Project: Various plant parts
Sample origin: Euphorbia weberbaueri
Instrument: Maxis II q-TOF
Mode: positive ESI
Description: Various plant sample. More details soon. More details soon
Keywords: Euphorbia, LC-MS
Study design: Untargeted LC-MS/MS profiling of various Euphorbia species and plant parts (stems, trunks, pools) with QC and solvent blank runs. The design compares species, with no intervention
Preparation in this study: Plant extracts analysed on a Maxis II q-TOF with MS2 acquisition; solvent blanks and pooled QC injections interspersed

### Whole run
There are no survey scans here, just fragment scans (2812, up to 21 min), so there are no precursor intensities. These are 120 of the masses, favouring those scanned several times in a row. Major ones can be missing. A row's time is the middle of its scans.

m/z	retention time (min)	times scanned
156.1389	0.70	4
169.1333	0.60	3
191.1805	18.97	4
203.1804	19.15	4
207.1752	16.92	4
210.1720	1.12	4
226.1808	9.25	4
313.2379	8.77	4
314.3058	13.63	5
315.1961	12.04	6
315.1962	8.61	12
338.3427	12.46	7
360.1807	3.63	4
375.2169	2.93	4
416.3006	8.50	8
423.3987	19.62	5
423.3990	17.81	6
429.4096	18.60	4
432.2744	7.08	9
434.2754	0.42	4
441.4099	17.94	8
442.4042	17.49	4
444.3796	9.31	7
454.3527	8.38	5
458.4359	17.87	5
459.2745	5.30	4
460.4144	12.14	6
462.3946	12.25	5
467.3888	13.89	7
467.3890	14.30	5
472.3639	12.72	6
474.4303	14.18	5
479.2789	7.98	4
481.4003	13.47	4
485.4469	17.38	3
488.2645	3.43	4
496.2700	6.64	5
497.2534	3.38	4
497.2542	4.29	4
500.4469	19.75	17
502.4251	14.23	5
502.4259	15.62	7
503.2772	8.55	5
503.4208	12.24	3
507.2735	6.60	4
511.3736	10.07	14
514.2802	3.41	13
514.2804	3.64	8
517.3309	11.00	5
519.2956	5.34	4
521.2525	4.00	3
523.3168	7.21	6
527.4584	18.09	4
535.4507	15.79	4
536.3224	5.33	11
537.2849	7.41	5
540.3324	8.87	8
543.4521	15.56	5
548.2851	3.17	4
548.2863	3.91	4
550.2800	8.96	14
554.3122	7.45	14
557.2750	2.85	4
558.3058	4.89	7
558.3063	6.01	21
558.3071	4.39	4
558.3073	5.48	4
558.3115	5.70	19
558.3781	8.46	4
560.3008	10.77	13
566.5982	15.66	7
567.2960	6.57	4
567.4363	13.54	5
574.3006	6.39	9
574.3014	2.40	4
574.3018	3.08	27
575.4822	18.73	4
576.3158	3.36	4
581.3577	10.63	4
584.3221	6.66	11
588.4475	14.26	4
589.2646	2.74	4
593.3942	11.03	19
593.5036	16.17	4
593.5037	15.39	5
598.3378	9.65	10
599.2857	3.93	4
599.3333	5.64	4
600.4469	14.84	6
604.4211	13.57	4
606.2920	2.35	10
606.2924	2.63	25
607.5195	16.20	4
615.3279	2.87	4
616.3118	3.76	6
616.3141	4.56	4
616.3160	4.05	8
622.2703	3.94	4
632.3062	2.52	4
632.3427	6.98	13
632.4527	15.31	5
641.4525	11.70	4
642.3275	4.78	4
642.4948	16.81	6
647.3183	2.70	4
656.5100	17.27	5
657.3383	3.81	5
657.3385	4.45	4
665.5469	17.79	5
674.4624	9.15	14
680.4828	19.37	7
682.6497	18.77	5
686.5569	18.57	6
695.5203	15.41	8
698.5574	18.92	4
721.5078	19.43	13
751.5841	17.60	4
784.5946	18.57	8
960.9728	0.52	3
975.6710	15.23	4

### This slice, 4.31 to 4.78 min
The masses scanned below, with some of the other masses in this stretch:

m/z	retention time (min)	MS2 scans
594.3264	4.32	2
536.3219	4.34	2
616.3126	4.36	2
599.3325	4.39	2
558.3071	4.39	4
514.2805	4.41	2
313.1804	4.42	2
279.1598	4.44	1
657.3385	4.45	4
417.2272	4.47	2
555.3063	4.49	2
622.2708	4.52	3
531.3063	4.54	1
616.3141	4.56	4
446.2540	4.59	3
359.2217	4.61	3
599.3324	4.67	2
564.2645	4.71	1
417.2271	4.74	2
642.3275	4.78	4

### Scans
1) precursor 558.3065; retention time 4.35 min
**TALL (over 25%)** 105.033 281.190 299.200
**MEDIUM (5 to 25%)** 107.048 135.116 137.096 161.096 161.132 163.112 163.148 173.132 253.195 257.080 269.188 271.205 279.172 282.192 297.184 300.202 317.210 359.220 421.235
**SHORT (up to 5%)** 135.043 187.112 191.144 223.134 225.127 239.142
Ion formula C29H45NNaO8+; adduct and structure open. This ion alone may not settle the call. Estimated probability 0.94.
Peaks:
- 105.033 = C7H5O+
- 135.116 = C10H15+
- 137.096 = C9H13O+
- 161.096 = C11H13O+
- 161.132 = C12H17+
- 163.112 = C11H15O+
- 163.148 = C12H19+
- 173.132 = C13H17+
- 187.112 = C13H15O+
- 191.144 = C13H19O+
- 223.134 = C13H19O3+
- 225.127 = C16H17O+

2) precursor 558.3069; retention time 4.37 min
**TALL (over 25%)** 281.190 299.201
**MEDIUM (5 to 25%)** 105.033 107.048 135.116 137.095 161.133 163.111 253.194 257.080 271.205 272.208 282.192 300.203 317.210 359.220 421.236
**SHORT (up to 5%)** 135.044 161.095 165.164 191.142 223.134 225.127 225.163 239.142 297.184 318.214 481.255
Ion formula C29H45NNaO8+; adduct and structure open. This ion alone may not settle the call. Estimated probability 0.93.
Peaks:
- 135.044 = C8H7O2+
- 135.116 = C10H15+
- 161.095 = C11H13O+
- 161.133 = C12H17+
- 163.111 = C11H15O+
- 165.164 = C12H21+
- 223.134 = C13H19O3+

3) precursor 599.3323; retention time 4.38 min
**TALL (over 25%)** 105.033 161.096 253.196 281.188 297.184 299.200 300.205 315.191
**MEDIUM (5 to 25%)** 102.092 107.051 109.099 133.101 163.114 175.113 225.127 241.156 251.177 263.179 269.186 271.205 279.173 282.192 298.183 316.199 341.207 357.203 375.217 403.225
Best ion formula, uncertain: C33H47N2O8+. This ion alone may not settle the call. Estimated probability 0.87.
Peaks:
- 102.092 = C5H12NO+
- 105.033 = C7H5O+
- 107.051 = C7H7O+
- 133.101 = C10H13+
- 161.096 = C11H13O+
- 175.113 = C12H15O+
- 225.127 = C16H17O+
- 253.196 = C19H25+
- 263.179 = C20H23+
- 271.205 = C19H27O+
- 297.184 = C20H25O2+
- 299.200 = C20H27O2+
- 315.191 = C15H27N2O5+
- 375.217 = C22H31O5+

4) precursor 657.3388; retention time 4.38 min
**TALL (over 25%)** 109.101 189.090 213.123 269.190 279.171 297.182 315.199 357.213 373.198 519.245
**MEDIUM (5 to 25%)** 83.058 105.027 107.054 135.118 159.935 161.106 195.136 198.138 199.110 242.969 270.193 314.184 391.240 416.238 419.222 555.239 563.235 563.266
Best ion formula, uncertain: C35H49N2O10+. This ion alone may not settle the call. Estimated probability 0.89.
Peaks:
- 109.101 = C8H13+
- 135.118 = C10H15+
- 161.106 = C10H13N2+
- 189.090 = C12H13O2+
- 195.136 = C12H19O2+
- 199.110 = C14H15O+
- 213.123 = C10H17N2O3+
- 269.190 = C19H25O+
- 555.239 = C29H35N2O9+ (C6H14O lost)
- 563.266 = C33H39O8+

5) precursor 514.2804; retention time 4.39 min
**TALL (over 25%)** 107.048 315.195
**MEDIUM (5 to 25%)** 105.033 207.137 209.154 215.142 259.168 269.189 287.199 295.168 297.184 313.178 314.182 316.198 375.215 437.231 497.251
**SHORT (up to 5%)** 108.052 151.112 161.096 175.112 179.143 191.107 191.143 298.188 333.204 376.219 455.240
Ion C29H40NO7+, likely [M+NH4]+ of C29H36O7; structure open. Estimated probability 0.96.
Peaks:
- 105.033 = C7H5O+
- 107.048 = C7H7O+
- 161.096 = C11H13O+
- 191.107 = C12H15O2+
- 207.137 = C13H19O2+
- 209.154 = C13H21O2+
- 215.142 = C15H19O+
- 259.168 = C17H23O2+
- 269.189 = C19H25O+
- 287.199 = C19H27O2+
- 295.168 = C20H23O2+
- 297.184 = C20H25O2+
- 313.178 = C20H25O3+
- 315.195 = C20H27O3+ (C9H13NO4 lost)
- 375.215 = C22H31O5+ (C7H9NO2 lost)
- 437.231 = C27H33O5+ (C2H7NO2 lost)
- 455.240 = C27H35O6+ (C2H5NO lost)
- 497.251 = C29H37O7+ (NH3 lost)

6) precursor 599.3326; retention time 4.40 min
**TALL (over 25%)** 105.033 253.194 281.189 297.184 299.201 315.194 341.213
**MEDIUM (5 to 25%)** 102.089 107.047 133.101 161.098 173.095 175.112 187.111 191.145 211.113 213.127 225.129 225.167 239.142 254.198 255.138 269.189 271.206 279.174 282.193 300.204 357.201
Best ion formula, uncertain: C33H47N2O8+. This ion alone may not settle the call. Estimated probability 0.88.
Peaks:
- 105.033 = C7H5O+
- 107.047 = C7H7O+
- 133.101 = C10H13+
- 173.095 = C12H13O+
- 175.112 = C12H15O+
- 187.111 = C13H15O+
- 191.145 = C13H19O+
- 211.113 = C15H15O+
- 213.127 = C15H17O+
- 225.129 = C16H17O+
- 239.142 = C17H19O+
- 253.194 = C19H25+
- 255.138 = C17H19O2+
- 269.189 = C19H25O+
- 271.206 = C19H27O+
- 279.174 = C20H23O+
- 281.189 = C20H25O+
- 297.184 = C20H25O2+
- 299.201 = C20H27O2+

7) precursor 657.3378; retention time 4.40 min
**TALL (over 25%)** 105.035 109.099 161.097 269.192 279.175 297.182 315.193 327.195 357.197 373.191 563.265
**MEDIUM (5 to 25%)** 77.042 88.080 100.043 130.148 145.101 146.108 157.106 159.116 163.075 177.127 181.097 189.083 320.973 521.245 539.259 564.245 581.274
Best ion formula, uncertain: C35H49N2O10+. This ion alone may not settle the call. Estimated probability 0.89.
Peaks:
- 145.101 = C11H13+
- 159.116 = C12H15+
- 161.097 = C11H13O+
- 163.075 = C10H11O2+
- 177.127 = C12H17O+
- 181.097 = C9H13N2O2+
- 269.192 = C19H25O+
- 279.175 = C20H23O+
- 373.191 = C24H25N2O2+
- 521.245 = C26H37N2O9+ (C9H12O lost)
- 581.274 = C33H41O9+ (C2H8N2O lost)

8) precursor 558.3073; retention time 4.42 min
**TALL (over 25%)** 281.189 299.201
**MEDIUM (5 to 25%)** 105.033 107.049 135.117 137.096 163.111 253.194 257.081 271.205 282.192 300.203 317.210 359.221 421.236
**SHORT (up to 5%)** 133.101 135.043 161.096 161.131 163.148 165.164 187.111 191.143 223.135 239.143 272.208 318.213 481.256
Ion C31H44NO8+, likely [M+NH4]+ of C31H40O8; structure open. Estimated probability 0.88.
Peaks:
- 105.033 = C7H5O+
- 107.049 = C7H7O+
- 135.117 = C10H15+
- 137.096 = C9H13O+
- 161.131 = C12H17+
- 163.111 = C11H15O+
- 163.148 = C12H19+
- 191.143 = C13H19O+
- 239.143 = C17H19O+
- 253.194 = C19H25+
- 257.081 = C15H13O4+
- 271.205 = C19H27O+
- 281.189 = C20H25O+
- 299.201 = C20H27O2+
- 317.210 = C20H29O3+
- 359.221 = C22H31O4+ (C9H13NO4 lost)
- 421.236 = C27H33O4+ (C4H11NO4 lost)
- 481.256 = C29H37O6+ (C2H7NO2 lost)

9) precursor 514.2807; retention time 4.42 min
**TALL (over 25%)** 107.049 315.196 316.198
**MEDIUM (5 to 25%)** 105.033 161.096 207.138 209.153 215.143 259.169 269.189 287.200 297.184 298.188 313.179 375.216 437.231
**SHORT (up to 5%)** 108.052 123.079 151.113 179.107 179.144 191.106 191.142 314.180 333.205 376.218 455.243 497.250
Ion C29H40NO7+, likely [M+NH4]+ of C29H36O7; structure open. Estimated probability 0.97.
Peaks:
- 105.033 = C7H5O+
- 107.049 = C7H7O+
- 161.096 = C11H13O+
- 179.144 = C12H19O+
- 191.106 = C12H15O2+
- 191.142 = C13H19O+
- 207.138 = C13H19O2+
- 209.153 = C13H21O2+
- 215.143 = C15H19O+
- 259.169 = C17H23O2+
- 269.189 = C19H25O+
- 287.200 = C19H27O2+
- 297.184 = C20H25O2+
- 313.179 = C20H25O3+
- 315.196 = C20H27O3+ (C9H13NO4 lost)
- 375.216 = C22H31O5+ (C7H9NO2 lost)
- 437.231 = C27H33O5+ (C2H7NO2 lost)
- 497.250 = C29H37O7+ (NH3 lost)

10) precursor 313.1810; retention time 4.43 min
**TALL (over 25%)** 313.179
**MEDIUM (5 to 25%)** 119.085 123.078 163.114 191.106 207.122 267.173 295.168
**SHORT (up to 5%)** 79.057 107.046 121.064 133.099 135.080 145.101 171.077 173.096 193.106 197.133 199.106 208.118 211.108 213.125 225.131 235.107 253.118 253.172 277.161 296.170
Ion formula C20H25O3+; adduct and structure open. Estimated probability 0.92.
Peaks:
- 119.085 = C9H11+ (C11H14O3 lost)
- 121.064 = C8H9O+ (C12H16O2 lost)
- 123.078 = C8H11O+ (C12H14O2 lost)
- 135.080 = C9H11O+ (C11H14O2 lost)
- 145.101 = C11H13+ (C9H12O3 lost)
- 173.096 = C12H13O+ (C8H12O2 lost)
- 191.106 = C12H15O2+ (C8H10O lost)
- 197.133 = C15H17+ (C5H8O3 lost)
- 213.125 = C15H17O+ (C5H8O2 lost)
- 267.173 = C19H23O+ (CH2O2 lost)
- 277.161 = C20H21O+ (2 H2O lost)
- 295.168 = C20H23O2+ (H2O lost)
- 313.179 = precursor

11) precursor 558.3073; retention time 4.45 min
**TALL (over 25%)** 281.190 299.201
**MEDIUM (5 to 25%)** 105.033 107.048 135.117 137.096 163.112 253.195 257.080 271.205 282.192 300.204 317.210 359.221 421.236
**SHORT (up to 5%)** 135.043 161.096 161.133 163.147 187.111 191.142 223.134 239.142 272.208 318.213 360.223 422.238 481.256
Ion C31H44NO8+, likely [M+NH4]+ of C31H40O8; structure open. Estimated probability 0.88.
Peaks:
- 105.033 = C7H5O+
- 107.048 = C7H7O+
- 135.043 = C8H7O2+
- 135.117 = C10H15+
- 137.096 = C9H13O+
- 161.096 = C11H13O+
- 161.133 = C12H17+
- 163.112 = C11H15O+
- 163.147 = C12H19+
- 223.134 = C13H19O3+
- 239.142 = C17H19O+
- 253.195 = C19H25+
- 257.080 = C15H13O4+
- 271.205 = C19H27O+
- 281.190 = C20H25O+
- 299.201 = C20H27O2+
- 317.210 = C20H29O3+
- 359.221 = C22H31O4+ (C9H13NO4 lost)
- 421.236 = C27H33O4+ (C4H11NO4 lost)
- 481.256 = C29H37O6+ (C2H7NO2 lost)

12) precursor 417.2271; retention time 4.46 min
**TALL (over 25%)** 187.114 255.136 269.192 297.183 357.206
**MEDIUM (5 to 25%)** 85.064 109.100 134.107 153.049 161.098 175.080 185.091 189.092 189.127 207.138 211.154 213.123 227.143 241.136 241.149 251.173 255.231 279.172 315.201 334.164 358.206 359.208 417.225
Best ion formula, uncertain: C24H33O6+. Estimated probability 0.89. Class: Prenol lipids.
Peaks:
- 85.064 = C5H9O+
- 109.100 = C8H13+
- 189.092 = C12H13O2+
- 189.127 = C13H17O+
- 207.138 = C13H19O2+
- 227.143 = C16H19O+ (C8H14O5 lost)
- 255.136 = C17H19O2+ (C7H14O4 lost)
- 269.192 = C19H25O+ (C5H8O5 lost)
- 279.172 = C20H23O+ (C4H10O5 lost)
- 297.183 = C20H25O2+ (C4H8O4 lost)
- 357.206 = C22H29O4+ (C2H4O2 lost)
- 417.225 = precursor

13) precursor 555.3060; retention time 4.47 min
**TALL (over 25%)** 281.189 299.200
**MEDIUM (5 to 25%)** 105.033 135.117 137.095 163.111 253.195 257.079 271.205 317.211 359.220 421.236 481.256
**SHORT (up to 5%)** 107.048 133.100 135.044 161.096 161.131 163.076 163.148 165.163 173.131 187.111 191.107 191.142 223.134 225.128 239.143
Ion formula C31H43N2O7+; adduct and structure open. This ion alone may not settle the call. Estimated probability 0.95.
Peaks:
- 105.033 = C7H5O+
- 107.048 = C7H7O+
- 133.100 = C10H13+
- 135.117 = C10H15+
- 137.095 = C9H13O+
- 163.111 = C11H15O+
- 163.148 = C12H19+
- 191.142 = C13H19O+
- 253.195 = C19H25+
- 257.079 = C15H13O4+
- 271.205 = C19H27O+
- 281.189 = C20H25O+
- 299.200 = C20H27O2+
- 317.211 = C20H29O3+
- 481.256 = C29H37O6+ (C2H6N2O lost)

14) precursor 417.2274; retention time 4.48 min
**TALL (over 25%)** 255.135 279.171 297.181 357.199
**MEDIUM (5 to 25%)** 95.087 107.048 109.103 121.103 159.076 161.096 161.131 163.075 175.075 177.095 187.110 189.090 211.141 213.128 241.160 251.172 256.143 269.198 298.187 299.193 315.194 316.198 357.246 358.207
Best ion formula, uncertain: C24H33O6+. Estimated probability 0.58.
Peaks:
- 95.087 = C7H11+
- 107.048 = C7H7O+
- 161.096 = C11H13O+
- 161.131 = C12H17+
- 163.075 = C10H11O2+
- 175.075 = C11H11O2+
- 187.110 = C13H15O+
- 189.090 = C12H13O2+
- 213.128 = C15H17O+
- 241.160 = C17H21O+ (C7H12O5 lost)
- 255.135 = C17H19O2+ (C7H14O4 lost)
- 279.171 = C20H23O+ (C4H10O5 lost)
- 297.181 = C20H25O2+ (C4H8O4 lost)
- 315.194 = C20H27O3+ (C4H6O3 lost)

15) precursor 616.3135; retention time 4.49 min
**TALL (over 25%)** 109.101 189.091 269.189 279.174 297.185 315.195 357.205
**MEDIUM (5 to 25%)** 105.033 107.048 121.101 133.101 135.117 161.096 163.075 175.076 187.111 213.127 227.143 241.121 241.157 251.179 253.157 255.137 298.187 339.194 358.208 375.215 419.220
Ion C33H46NO10+, likely [M+NH4]+ of C33H42O10; structure open. Estimated probability 0.89.
Peaks:
- 105.033 = C7H5O+
- 107.048 = C7H7O+
- 109.101 = C8H13+
- 121.101 = C9H13+
- 133.101 = C10H13+
- 135.117 = C10H15+
- 161.096 = C11H13O+
- 163.075 = C10H11O2+
- 175.076 = C11H11O2+
- 187.111 = C13H15O+
- 189.091 = C12H13O2+
- 213.127 = C15H17O+
- 227.143 = C16H19O+
- 241.121 = C16H17O2+
- 241.157 = C17H21O+
- 251.179 = C19H23+
- 253.157 = C18H21O+
- 255.137 = C17H19O2+
- 269.189 = C19H25O+
- 279.174 = C20H23O+
- 297.185 = C20H25O2+
- 315.195 = C20H27O3+
- 339.194 = C22H27O3+
- 357.205 = C22H29O4+
- 375.215 = C22H31O5+
- 419.220 = C27H31O4+ (C6H15NO6 lost)

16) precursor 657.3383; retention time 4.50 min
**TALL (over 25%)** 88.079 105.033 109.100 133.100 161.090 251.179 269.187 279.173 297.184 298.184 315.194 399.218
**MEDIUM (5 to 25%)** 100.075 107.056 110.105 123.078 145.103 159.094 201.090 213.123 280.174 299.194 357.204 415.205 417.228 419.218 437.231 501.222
Best ion formula, uncertain: C35H49N2O10+. This ion alone may not settle the call. Estimated probability 0.89.
Peaks:
- 100.075 = C5H10NO+
- 105.033 = C7H5O+
- 109.100 = C8H13+
- 123.078 = C8H11O+
- 133.100 = C10H13+
- 161.090 = C6H13N2O3+
- 201.090 = C13H13O2+
- 213.123 = C10H17N2O3+
- 251.179 = C19H23+
- 279.173 = C20H23O+
- 280.174 = C12H26NO6+
- 297.184 = C20H25O2+
- 298.184 = C12H28NO7+
- 299.194 = C15H27N2O4+
- 415.205 = C19H31N2O8+
- 417.228 = C24H33O6+
- 501.222 = C26H33N2O8+ (C9H16O2 lost)

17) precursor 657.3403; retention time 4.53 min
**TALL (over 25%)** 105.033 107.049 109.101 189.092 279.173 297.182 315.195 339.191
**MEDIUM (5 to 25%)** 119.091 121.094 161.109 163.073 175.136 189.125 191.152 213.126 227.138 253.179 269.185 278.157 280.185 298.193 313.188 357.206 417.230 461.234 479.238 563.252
Best ion formula, uncertain: C35H49N2O10+. This ion alone may not settle the call. Estimated probability 0.88.
Peaks:
- 105.033 = C7H5O+
- 107.049 = C7H7O+
- 109.101 = C8H13+
- 163.073 = C5H11N2O4+
- 189.092 = C12H13O2+
- 189.125 = C13H17O+
- 191.152 = C12H19N2+
- 213.126 = C15H17O+
- 227.138 = C11H19N2O3+
- 253.179 = C15H25O3+
- 269.185 = C14H25N2O3+
- 315.195 = C20H27O3+
- 339.191 = C17H27N2O5+
- 357.206 = C22H29O4+

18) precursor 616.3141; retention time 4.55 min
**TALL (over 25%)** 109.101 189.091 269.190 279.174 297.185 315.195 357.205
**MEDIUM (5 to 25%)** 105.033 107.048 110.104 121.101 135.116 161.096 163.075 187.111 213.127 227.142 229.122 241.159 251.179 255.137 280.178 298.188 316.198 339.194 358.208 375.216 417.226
Ion C33H46NO10+, likely [M+NH4]+ of C33H42O10; structure open. Estimated probability 0.89.
Peaks:
- 105.033 = C7H5O+
- 107.048 = C7H7O+
- 109.101 = C8H13+
- 121.101 = C9H13+
- 135.116 = C10H15+
- 161.096 = C11H13O+
- 163.075 = C10H11O2+
- 187.111 = C13H15O+
- 189.091 = C12H13O2+
- 213.127 = C15H17O+
- 227.142 = C16H19O+
- 229.122 = C15H17O2+
- 241.159 = C17H21O+
- 251.179 = C19H23+
- 255.137 = C17H19O2+
- 269.190 = C19H25O+
- 279.174 = C20H23O+
- 297.185 = C20H25O2+
- 315.195 = C20H27O3+
- 339.194 = C22H27O3+
- 357.205 = C22H29O4+
- 375.216 = C22H31O5+
- 417.226 = C24H33O6+ (C9H13NO4 lost)

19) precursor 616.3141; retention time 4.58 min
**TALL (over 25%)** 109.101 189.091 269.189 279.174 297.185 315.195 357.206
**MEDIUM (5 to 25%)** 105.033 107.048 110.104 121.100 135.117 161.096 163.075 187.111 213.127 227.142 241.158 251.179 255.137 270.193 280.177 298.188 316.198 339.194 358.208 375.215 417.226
Ion C33H46NO10+, likely [M+NH4]+ of C33H42O10; structure open. Estimated probability 0.89.
Peaks:
- 105.033 = C7H5O+
- 107.048 = C7H7O+
- 109.101 = C8H13+
- 121.100 = C9H13+
- 135.117 = C10H15+
- 161.096 = C11H13O+
- 163.075 = C10H11O2+
- 187.111 = C13H15O+
- 189.091 = C12H13O2+
- 213.127 = C15H17O+
- 227.142 = C16H19O+
- 241.158 = C17H21O+
- 251.179 = C19H23+
- 255.137 = C17H19O2+
- 269.189 = C19H25O+
- 279.174 = C20H23O+
- 297.185 = C20H25O2+
- 315.195 = C20H27O3+
- 339.194 = C22H27O3+
- 357.206 = C22H29O4+
- 375.215 = C22H31O5+
- 417.226 = C24H33O6+ (C9H13NO4 lost)

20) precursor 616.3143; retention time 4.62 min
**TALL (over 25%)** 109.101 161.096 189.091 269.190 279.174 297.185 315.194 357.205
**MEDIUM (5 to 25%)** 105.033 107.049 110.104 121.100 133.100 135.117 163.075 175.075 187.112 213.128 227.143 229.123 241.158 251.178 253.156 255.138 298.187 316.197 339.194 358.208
Ion C33H46NO10+, likely [M+NH4]+ of C33H42O10; structure open. Estimated probability 0.89.
Peaks:
- 105.033 = C7H5O+
- 107.049 = C7H7O+
- 109.101 = C8H13+
- 121.100 = C9H13+
- 133.100 = C10H13+
- 135.117 = C10H15+
- 161.096 = C11H13O+
- 163.075 = C10H11O2+
- 175.075 = C11H11O2+
- 187.112 = C13H15O+
- 189.091 = C12H13O2+
- 213.128 = C15H17O+
- 227.143 = C16H19O+
- 229.123 = C15H17O2+
- 241.158 = C17H21O+
- 251.178 = C19H23+
- 253.156 = C18H21O+
- 255.138 = C17H19O2+
- 269.190 = C19H25O+
- 279.174 = C20H23O+
- 297.185 = C20H25O2+
- 315.194 = C20H27O3+
- 339.194 = C22H27O3+
- 357.205 = C22H29O4+

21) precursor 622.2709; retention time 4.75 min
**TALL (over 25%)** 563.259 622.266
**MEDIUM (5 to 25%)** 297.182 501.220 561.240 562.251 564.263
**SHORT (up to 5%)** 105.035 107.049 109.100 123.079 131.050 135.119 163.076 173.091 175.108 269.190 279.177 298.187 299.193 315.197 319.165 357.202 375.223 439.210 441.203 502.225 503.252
Mass differences fit C2H4O2 to 562.251. Ranked ion formulas (unconfirmed): C27H44NO15+, score 0.26. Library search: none.

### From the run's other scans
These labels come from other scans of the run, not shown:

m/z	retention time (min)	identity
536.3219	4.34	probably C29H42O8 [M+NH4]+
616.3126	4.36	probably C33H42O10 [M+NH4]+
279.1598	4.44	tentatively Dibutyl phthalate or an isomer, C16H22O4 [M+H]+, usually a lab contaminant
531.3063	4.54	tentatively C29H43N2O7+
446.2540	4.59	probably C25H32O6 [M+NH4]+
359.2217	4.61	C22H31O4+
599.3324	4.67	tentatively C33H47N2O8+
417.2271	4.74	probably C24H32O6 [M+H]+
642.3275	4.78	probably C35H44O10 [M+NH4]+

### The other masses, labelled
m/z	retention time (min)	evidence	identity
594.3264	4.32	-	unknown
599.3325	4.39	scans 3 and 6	tentatively C33H47N2O8+
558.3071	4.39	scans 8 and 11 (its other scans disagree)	probably C31H40O8 [M+NH4]+
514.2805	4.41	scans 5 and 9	probably C29H36O7 [M+NH4]+
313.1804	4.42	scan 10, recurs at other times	C20H25O3+ (perhaps background, or a peak's tail)
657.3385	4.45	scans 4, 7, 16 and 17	tentatively C35H49N2O10+
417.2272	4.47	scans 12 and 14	tentatively C24H33O6+
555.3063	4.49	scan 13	probably C31H43N2O7+
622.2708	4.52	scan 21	unknown
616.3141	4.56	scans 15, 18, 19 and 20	probably C33H42O10 [M+NH4]+
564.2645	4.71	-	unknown